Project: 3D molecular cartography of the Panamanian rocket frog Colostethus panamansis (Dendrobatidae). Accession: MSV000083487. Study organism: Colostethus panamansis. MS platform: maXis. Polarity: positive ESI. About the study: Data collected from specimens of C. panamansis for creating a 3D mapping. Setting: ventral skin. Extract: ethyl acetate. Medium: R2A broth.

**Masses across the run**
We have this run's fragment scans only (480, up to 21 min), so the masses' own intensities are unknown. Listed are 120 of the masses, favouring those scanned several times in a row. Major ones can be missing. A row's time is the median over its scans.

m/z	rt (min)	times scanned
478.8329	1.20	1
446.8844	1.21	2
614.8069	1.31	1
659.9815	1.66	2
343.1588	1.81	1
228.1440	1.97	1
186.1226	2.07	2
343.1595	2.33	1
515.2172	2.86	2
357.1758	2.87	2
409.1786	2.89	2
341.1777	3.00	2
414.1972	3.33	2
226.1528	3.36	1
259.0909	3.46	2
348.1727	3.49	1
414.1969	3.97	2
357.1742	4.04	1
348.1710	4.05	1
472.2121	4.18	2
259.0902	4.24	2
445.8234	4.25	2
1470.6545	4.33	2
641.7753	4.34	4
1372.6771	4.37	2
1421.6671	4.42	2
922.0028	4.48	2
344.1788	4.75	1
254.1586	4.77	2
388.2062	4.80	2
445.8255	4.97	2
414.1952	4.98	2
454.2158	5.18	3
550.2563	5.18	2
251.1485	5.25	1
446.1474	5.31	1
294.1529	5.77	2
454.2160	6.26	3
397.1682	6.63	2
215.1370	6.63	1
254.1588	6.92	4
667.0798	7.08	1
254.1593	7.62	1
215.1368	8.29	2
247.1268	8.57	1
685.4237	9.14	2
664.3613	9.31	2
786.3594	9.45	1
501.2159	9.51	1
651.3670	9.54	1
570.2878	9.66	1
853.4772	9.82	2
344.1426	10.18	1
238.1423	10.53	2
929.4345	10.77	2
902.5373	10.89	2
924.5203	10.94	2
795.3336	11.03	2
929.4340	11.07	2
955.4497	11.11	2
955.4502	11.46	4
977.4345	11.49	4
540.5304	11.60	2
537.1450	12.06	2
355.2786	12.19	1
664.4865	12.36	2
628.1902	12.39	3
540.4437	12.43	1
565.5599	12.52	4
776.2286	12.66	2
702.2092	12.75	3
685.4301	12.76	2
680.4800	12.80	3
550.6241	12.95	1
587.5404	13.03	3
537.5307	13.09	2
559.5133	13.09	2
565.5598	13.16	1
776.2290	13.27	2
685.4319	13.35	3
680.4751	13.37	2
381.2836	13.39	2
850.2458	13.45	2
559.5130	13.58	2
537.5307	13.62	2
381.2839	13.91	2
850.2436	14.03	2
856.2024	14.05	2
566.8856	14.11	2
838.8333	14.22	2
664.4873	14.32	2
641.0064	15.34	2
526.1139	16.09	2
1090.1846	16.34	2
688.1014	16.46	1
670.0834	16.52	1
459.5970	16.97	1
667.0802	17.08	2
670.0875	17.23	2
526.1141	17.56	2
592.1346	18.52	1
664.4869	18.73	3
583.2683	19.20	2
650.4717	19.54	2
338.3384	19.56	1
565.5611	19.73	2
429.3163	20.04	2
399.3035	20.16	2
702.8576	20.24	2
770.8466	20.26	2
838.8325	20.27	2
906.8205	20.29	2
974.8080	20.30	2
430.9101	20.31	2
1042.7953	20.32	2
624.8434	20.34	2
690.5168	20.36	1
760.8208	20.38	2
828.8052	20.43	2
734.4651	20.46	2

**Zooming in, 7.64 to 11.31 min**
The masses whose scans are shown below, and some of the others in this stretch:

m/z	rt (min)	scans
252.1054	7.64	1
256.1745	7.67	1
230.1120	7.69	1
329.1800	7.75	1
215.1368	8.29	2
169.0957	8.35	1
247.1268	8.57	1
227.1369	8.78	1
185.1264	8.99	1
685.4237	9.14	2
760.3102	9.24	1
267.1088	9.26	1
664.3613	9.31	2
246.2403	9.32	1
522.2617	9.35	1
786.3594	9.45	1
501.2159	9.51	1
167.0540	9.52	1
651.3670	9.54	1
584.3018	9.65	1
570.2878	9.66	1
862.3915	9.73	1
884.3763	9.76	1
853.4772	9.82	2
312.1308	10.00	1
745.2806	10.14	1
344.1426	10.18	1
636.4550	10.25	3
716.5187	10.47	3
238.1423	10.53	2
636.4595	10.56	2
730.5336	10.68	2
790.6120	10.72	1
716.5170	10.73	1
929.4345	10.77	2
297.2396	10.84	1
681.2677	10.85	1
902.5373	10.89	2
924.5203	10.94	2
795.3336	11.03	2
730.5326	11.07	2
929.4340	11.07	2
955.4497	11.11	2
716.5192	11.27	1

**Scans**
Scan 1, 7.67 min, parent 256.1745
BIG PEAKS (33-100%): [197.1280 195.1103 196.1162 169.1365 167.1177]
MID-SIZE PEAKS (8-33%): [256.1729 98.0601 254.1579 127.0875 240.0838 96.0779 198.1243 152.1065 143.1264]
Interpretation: Ion formula probably C11H22N5O2+. A better scan would help confirm this.
Peak assignments:
- m/z 98.0601 C5H8NO+
- m/z 127.0875 C6H11N2O+
- m/z 152.1065 C9H14NO+
- m/z 167.1177 C9H15N2O+
- m/z 197.1280 C10H17N2O2+
- m/z 198.1243 C9H16N3O2+

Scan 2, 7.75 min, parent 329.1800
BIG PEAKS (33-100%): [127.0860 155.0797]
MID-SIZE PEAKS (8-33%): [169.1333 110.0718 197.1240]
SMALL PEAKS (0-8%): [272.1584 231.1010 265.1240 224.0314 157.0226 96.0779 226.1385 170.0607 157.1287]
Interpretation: C14H25N4O5+; most likely C14H24N4O5 as [M+H]+. No structure assigned. A better scan would help confirm this.
Peak assignments:
- m/z 110.0718 C5H8N3+
- m/z 127.0860 C6H11N2O+
- m/z 155.0797 C7H11N2O2+
- m/z 157.0226 C5H5N2O4+
- m/z 169.1333 C9H17N2O+
- m/z 170.0607 C11H8NO+
- m/z 197.1240 C5H17N4O4+
- m/z 226.1385 C7H20N3O5+
- m/z 272.1584 C12H22N3O4+
Ranked candidates for C14H24N4O5 [M+H]+:
- 0.12 CC(C)C(NC(=O)C1CCCN1C(=O)CN)C(=O)NCC(=O)O (in silico)
- 0.88 none of these

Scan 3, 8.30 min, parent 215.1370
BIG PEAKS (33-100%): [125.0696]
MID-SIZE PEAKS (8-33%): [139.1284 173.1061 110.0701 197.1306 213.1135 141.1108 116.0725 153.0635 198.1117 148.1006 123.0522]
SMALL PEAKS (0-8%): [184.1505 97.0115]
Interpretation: Tentative formulas, best first: C10H19N2O3+, score 0.43.

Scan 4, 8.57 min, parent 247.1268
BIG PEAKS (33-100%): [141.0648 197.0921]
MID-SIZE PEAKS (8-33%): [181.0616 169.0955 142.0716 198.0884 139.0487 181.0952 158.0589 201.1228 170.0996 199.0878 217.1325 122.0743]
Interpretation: Losses from the precursor: CH2O2 to 201.1228.

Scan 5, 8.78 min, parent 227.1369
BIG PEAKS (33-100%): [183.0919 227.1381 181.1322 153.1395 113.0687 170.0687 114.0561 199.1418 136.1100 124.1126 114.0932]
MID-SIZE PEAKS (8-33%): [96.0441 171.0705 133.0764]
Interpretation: Losses from the precursor: CO to 199.1418, CH2O2 to 181.1322. Low-mass fragments fit 124.1126 C8H14N+, 114.0932 C6H12NO+.

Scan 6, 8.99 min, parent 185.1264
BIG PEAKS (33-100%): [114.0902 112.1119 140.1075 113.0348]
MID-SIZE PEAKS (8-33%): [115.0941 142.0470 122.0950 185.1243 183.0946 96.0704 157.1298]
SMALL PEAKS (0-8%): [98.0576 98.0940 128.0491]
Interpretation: Low-mass fragments fit 112.1119 C7H14N+. Tentative formulas, best first: C9H17N2O2+, score 0.10.

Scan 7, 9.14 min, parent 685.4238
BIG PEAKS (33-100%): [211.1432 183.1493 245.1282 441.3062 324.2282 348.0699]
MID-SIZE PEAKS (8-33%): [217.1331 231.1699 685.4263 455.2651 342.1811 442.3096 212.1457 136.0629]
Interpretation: C36H57N6O7+; most likely C36H56N6O7 as [M+H]+. No structure assigned. Class: Polypeptides.
Peak assignments:
- m/z 136.0629 C5H6N5+
- m/z 183.1493 C10H19N2O+
- m/z 211.1432 C11H19N2O2+
- m/z 217.1331 C13H17N2O+
- m/z 231.1699 C11H23N2O3+
- m/z 245.1282 C14H17N2O2+
- m/z 324.2282 C17H30N3O3+
- m/z 685.4263 precursor
Ranked candidates for C36H56N6O7 [M+H]+:
- 0.13 CCC(C)C(NC(=O)C(NC(=O)C1CCCN1C(=O)C(Cc1ccccc1)NC(=O)C1CCCN1)C(C)CC)C(=O)NC(C(=O)O)C(C)C
- 0.03 CCC(C)C(NC(=O)C1CCCN1C(=O)C(Cc1ccccc1)NC(=O)C1CCCN1)C(=O)NC(CC(C)C)C(=O)NC(C(=O)O)C(C)C (in silico)
- 0.84 none of these

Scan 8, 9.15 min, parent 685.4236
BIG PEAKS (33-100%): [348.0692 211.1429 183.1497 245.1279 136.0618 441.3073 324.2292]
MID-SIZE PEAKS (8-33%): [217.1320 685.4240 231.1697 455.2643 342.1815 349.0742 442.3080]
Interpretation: C36H57N6O7+; most likely C36H56N6O7 as [M+H]+. No structure assigned. Class: Polypeptides. A better scan would help confirm this.
Peak assignments:
- m/z 183.1497 C10H19N2O+
- m/z 211.1429 C11H19N2O2+
- m/z 231.1697 C11H23N2O3+
- m/z 245.1279 C14H17N2O2+
- m/z 685.4240 precursor
Ranked candidates for C36H56N6O7 [M+H]+:
- 0.12 CCC(C)C(NC(=O)C(NC(=O)C1CCCN1C(=O)C(Cc1ccccc1)NC(=O)C1CCCN1)C(C)CC)C(=O)NC(C(=O)O)C(C)C
- 0.03 CCC(C)C(NC(=O)C1CCCN1C(=O)C(Cc1ccccc1)NC(=O)C1CCCN1)C(=O)NC(CC(C)C)C(=O)NC(C(=O)O)C(C)C (in silico)
- 0.85 none of these

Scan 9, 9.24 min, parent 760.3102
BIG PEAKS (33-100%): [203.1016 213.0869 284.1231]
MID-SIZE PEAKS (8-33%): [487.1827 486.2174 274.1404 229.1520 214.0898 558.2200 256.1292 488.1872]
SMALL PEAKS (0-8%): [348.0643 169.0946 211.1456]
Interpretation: C34H46N7O13+; most likely C34H45N7O13 as [M+H]+. No structure assigned.
Peak assignments:
- m/z 211.1456 C11H19N2O2+
- m/z 229.1520 C11H21N2O3+
Ranked candidates for C34H45N7O13 [M+H]+:
- 0.17 CC(NC(=O)C(CC(=O)O)NC(=O)C1CCCN1C(=O)C(Cc1ccc(O)cc1)NC(=O)C1CCC(=O)N1)C(=O)N1CCCC1C(=O)NC(CO)C(=O)O (in silico)
- 0.83 none of these

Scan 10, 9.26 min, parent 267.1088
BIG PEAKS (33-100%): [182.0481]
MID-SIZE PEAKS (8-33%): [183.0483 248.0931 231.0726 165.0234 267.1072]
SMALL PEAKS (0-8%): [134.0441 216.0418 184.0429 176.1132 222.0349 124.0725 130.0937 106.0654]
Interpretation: Tentative formulas, best first: C11H15N4O4+, score 0.09.

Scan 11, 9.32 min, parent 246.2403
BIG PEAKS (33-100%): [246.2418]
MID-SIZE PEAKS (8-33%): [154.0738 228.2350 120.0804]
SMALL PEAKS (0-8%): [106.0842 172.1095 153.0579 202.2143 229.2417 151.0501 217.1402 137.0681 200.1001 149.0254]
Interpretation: Ion formula probably C14H32NO2+. A better scan would help confirm this.

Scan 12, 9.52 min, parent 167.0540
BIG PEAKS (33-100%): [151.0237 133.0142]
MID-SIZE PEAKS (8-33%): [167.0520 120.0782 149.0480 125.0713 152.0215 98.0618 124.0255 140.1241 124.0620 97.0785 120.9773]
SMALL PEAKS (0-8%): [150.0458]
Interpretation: C5H11O6+; most likely C5H10O6 as [M+H]+. No structure assigned. A better scan would help confirm this.
Peak assignments:
- m/z 133.0142 C4H5O5+
- m/z 151.0237 C4H7O6+

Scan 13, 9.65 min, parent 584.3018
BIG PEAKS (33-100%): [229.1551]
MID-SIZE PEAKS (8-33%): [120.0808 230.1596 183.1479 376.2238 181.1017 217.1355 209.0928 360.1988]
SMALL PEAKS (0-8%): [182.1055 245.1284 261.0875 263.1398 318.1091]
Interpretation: C30H42N5O7+; most likely C30H41N5O7 as [M+H]+. No structure assigned.
Peak assignments:
- m/z 120.0808 C8H10N+
- m/z 181.1017 C14H13+
- m/z 209.0928 C10H13N2O3+
- m/z 217.1355 C13H17N2O+
- m/z 229.1551 C11H21N2O3+
- m/z 245.1284 C14H17N2O2+
- m/z 261.0875 C13H13N2O4+
- m/z 263.1398 C14H19N2O3+

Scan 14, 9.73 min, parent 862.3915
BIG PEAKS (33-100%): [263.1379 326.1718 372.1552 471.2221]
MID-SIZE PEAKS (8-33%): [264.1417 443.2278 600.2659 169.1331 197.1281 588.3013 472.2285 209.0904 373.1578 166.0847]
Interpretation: C43H56N7O12+; most likely C43H55N7O12 as [M+H]+. No structure assigned.
Peak assignments:
- m/z 169.1331 C9H17N2O+
- m/z 197.1281 C10H17N2O2+

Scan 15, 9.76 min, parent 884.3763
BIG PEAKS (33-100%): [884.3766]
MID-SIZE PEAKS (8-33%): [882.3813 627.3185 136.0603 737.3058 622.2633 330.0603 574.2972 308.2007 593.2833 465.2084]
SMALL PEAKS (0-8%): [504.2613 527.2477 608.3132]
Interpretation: Elutes with scan 14, and together they fit one molecule, C43H55N7O12, as [M+H]+ there and [M+Na]+ here. The ion is then C43H55N7NaO12+.

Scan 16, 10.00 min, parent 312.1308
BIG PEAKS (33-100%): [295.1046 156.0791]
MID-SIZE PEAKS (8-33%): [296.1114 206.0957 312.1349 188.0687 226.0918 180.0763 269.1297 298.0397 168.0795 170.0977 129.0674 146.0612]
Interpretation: Losses from the precursor: NH3 to 295.1046. Tentative formulas, best first: C15H19N3NaO3+, score 0.08.

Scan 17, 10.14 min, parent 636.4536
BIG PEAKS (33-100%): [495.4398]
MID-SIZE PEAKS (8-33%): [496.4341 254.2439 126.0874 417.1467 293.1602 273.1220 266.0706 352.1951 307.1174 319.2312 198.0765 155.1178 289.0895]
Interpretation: Ion formula probably C33H67NO8P+.
Peak assignments:
- m/z 198.0765 C9H12NO4+
- m/z 495.4398 C31H59O4+
- m/z 496.4341 C30H58NO4+

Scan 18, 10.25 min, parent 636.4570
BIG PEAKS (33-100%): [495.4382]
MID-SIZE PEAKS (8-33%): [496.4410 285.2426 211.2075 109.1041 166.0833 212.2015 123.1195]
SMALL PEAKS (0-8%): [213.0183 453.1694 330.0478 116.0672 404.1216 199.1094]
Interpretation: phosphatidylethanolamine; PE 28:0; C33H66NO8P; [M+H]+. Only the total of carbons and double bonds is known.
Peak assignments:
- m/z 211.2075 C14H27O+
- m/z 212.2015 C13H26NO+
- m/z 285.2426 C17H33O3+
- m/z 495.4382 C31H59O4+

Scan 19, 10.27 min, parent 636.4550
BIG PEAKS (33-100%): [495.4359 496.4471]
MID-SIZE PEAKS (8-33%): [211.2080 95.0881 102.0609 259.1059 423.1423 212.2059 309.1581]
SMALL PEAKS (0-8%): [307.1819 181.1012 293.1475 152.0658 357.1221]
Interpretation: Ion formula probably C33H67NO8P+. Class: Glycerophospholipids.
Peak assignments:
- m/z 181.1012 C14H13+
- m/z 211.2080 C14H27O+

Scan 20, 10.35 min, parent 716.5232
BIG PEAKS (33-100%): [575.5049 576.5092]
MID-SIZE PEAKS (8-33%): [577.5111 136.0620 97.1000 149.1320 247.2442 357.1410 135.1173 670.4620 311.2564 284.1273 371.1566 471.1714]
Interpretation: Level 3: PE 34:2 | C39H74NO8P | [M+H]+.
Peak assignments:
- m/z 97.1000 C7H13+
- m/z 135.1173 C10H15+
- m/z 136.0620 C4H10NO4+
- m/z 149.1320 C11H17+
- m/z 247.2442 C18H31+
- m/z 311.2564 C19H35O3+
- m/z 575.5049 C37H67O4+
- m/z 576.5092 C33H71NO4P+

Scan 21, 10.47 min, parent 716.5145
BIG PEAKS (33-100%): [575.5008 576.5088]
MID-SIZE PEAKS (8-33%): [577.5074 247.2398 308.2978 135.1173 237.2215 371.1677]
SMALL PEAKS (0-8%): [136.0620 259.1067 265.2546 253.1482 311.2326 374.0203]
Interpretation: C39H75NO8P+; most likely C39H74NO8P as [M+H]+. No structure assigned. Class: Glycerophospholipids. A better scan would help confirm this.
Peak assignments:
- m/z 135.1173 C10H15+
- m/z 136.0620 C4H10NO4+
- m/z 237.2215 C16H29O+
- m/z 247.2398 C18H31+
- m/z 259.1067 C12H20O4P+
- m/z 265.2546 C18H33O+
- m/z 308.2978 C20H38NO+
- m/z 311.2326 C15H36O4P+
- m/z 575.5008 C37H67O4+
- m/z 576.5088 C33H71NO4P+

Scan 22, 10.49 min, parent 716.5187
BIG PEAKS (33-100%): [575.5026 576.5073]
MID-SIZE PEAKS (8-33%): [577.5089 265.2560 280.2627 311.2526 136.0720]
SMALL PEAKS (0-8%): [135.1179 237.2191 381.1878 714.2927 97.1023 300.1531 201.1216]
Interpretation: PE 34:2, C39H74NO8P, [M+H]+; phosphatidylethanolamine by its class-specific fragments. Only the total of carbons and double bonds is known.
Peak assignments:
- m/z 97.1023 C7H13+
- m/z 135.1179 C10H15+
- m/z 237.2191 C16H29O+
- m/z 280.2627 C18H34NO+
- m/z 575.5026 C37H67O4+
- m/z 576.5073 C33H71NO4P+

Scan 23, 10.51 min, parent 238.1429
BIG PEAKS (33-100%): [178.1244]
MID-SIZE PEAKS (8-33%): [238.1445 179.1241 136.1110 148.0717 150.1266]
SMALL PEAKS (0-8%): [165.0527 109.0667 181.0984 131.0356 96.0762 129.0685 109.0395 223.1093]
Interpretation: C13H20NO3+; most likely C13H19NO3 as [M+H]+. No structure assigned. A better scan would help confirm this.
Peak assignments:
- m/z 109.0667 C7H9O+
- m/z 136.1110 C9H14N+
- m/z 150.1266 C10H16N+
- m/z 165.0527 C9H9O3+
- m/z 178.1244 C11H16NO+
- m/z 238.1445 precursor

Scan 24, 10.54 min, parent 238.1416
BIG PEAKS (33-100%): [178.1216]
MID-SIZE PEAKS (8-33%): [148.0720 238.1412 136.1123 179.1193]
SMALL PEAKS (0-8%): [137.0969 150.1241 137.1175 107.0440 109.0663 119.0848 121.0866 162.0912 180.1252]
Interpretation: C13H20NO3+; most likely C13H19NO3 as [M+H]+. No structure assigned. A better scan would help confirm this.
Peak assignments:
- m/z 136.1123 C9H14N+
- m/z 137.0969 C9H13O+
- m/z 178.1216 C11H16NO+
- m/z 238.1412 precursor

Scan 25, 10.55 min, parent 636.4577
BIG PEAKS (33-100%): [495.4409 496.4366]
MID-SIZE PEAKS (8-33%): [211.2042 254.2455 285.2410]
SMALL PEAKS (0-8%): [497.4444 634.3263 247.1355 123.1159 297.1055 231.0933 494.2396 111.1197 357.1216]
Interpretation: Level 3: PE 28:0 | C33H66NO8P | [M+H]+. Only the total of carbons and double bonds is known.
Peak assignments:
- m/z 123.1159 C9H15+
- m/z 211.2042 C14H27O+
- m/z 254.2455 C16H32NO+
- m/z 285.2410 C17H33O3+
- m/z 495.4409 C31H59O4+
- m/z 496.4366 C30H58NO4+

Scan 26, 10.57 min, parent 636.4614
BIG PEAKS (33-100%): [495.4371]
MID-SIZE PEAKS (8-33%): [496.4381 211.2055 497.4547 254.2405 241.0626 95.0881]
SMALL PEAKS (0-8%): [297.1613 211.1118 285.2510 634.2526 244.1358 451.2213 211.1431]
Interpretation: [M+H]+ of PE 28:0, C33H66NO8P (rule-based lipid annotation).
Peak assignments:
- m/z 211.2055 C14H27O+
- m/z 244.1358 C15H18NO2+
- m/z 495.4371 C31H59O4+
- m/z 497.4547 C31H61O4+

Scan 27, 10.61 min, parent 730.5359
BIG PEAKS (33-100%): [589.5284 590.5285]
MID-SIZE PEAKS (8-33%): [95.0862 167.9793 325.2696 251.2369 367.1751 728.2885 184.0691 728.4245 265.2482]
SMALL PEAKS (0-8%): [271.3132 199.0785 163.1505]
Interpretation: Ion formula probably C40H77NO8P+.
Peak assignments:
- m/z 95.0862 C7H11+
- m/z 251.2369 C17H31O+
- m/z 589.5284 C35H74O4P+

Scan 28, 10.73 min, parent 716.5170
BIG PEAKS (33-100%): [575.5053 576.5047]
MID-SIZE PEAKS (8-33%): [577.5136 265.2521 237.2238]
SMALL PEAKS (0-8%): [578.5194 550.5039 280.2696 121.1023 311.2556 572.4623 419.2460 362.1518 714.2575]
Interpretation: Ion formula probably C39H75NO8P+. Class: Glycerophospholipids.
Peak assignments:
- m/z 121.1023 C9H13+
- m/z 237.2238 C16H29O+
- m/z 265.2521 C18H33O+
- m/z 311.2556 C19H35O3+
- m/z 550.5039 C38H64NO+
- m/z 575.5053 C37H67O4+

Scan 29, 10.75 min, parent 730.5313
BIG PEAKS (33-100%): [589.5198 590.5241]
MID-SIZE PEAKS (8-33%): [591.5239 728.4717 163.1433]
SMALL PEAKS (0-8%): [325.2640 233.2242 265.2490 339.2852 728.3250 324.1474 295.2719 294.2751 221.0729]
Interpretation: Ion formula probably C40H77NO8P+.
Peak assignments:
- m/z 233.2242 C17H29+
- m/z 589.5198 C38H69O4+

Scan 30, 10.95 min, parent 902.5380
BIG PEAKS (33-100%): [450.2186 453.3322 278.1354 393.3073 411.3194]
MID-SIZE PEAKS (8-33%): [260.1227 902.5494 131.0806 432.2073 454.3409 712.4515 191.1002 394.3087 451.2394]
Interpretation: Unassigned.

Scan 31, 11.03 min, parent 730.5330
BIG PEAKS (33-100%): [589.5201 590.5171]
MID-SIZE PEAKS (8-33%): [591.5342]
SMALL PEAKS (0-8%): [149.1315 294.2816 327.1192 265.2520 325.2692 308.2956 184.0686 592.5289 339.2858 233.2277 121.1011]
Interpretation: C40H77NO8P+; most likely C40H76NO8P as [M+H]+. No structure assigned.
Peak assignments:
- m/z 149.1315 C11H17+
- m/z 233.2277 C17H29+
- m/z 265.2520 C18H33O+
- m/z 294.2816 C19H36NO+
- m/z 308.2956 C20H38NO+
- m/z 339.2858 C21H39O3+
- m/z 589.5201 C38H69O4+
- m/z 590.5171 C37H68NO4+
- m/z 591.5342 C38H71O4+
- m/z 592.5289 C37H70NO4+

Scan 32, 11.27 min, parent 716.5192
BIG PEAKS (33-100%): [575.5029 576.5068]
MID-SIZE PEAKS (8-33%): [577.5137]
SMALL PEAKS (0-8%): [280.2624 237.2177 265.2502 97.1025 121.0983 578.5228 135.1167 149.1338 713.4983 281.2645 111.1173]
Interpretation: Fragments are those of a phosphatidylethanolamine. Mass fits PE 34:2, C39H74NO8P, as [M+H]+. Only the total of carbons and double bonds is known.
Peak assignments:
- m/z 97.1025 C7H13+
- m/z 265.2502 C18H33O+
- m/z 280.2624 C18H34NO+
- m/z 575.5029 C37H67O4+

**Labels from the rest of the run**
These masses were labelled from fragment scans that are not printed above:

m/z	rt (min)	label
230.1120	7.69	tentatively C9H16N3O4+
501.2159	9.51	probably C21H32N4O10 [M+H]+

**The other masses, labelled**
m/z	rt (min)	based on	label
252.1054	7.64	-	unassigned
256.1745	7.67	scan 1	tentatively C11H22N5O2+
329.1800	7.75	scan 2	probably C14H24N4O5 [M+H]+
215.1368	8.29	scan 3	unassigned
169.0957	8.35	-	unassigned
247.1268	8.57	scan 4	unassigned
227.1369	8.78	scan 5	unassigned
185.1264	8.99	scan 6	unassigned
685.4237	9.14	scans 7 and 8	probably C36H56N6O7 [M+H]+
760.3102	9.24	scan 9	probably C34H45N7O13 [M+H]+
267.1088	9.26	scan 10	unassigned
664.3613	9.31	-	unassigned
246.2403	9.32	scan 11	tentatively C14H32NO2+
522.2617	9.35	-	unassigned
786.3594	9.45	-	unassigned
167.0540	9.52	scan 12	probably C5H10O6 [M+H]+
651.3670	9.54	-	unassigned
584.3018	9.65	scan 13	probably C30H41N5O7 [M+H]+
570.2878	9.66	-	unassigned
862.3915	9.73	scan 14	probably C43H55N7O12 [M+H]+
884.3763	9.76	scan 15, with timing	probably [M+Na]+ of the molecule that gives 862.3915 (C43H55N7O12)
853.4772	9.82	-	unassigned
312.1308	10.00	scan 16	unassigned
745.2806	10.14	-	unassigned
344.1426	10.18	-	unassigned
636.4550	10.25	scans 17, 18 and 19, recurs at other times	PE 28:0, C33H66NO8P [M+H]+ (perhaps background, or a peak's tail)
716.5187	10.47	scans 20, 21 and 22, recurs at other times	PE 34:2, C39H74NO8P [M+H]+ (perhaps background, or a peak's tail)
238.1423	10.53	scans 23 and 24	probably C13H19NO3 [M+H]+
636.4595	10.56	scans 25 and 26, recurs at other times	PE 28:0, C33H66NO8P [M+H]+ (perhaps background, or a peak's tail)
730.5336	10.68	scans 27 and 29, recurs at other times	tentatively C40H77NO8P+ (perhaps background, or a peak's tail)
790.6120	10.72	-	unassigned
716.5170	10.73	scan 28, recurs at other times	tentatively C39H75NO8P+ (perhaps background, or a peak's tail)
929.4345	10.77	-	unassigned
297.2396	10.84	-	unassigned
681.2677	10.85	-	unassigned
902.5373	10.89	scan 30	unassigned
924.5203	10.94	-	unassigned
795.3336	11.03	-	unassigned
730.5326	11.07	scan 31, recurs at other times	probably C40H76NO8P [M+H]+ (perhaps background, or a peak's tail)
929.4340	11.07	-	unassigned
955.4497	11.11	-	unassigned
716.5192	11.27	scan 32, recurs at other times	PE 34:2, C39H74NO8P [M+H]+ (perhaps background, or a peak's tail)

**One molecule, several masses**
- At 9.73 min, 2 masses probably come from one molecule, C43H55N7O12: 862.3915 [M+H]+ and 884.3763 [M+Na]+.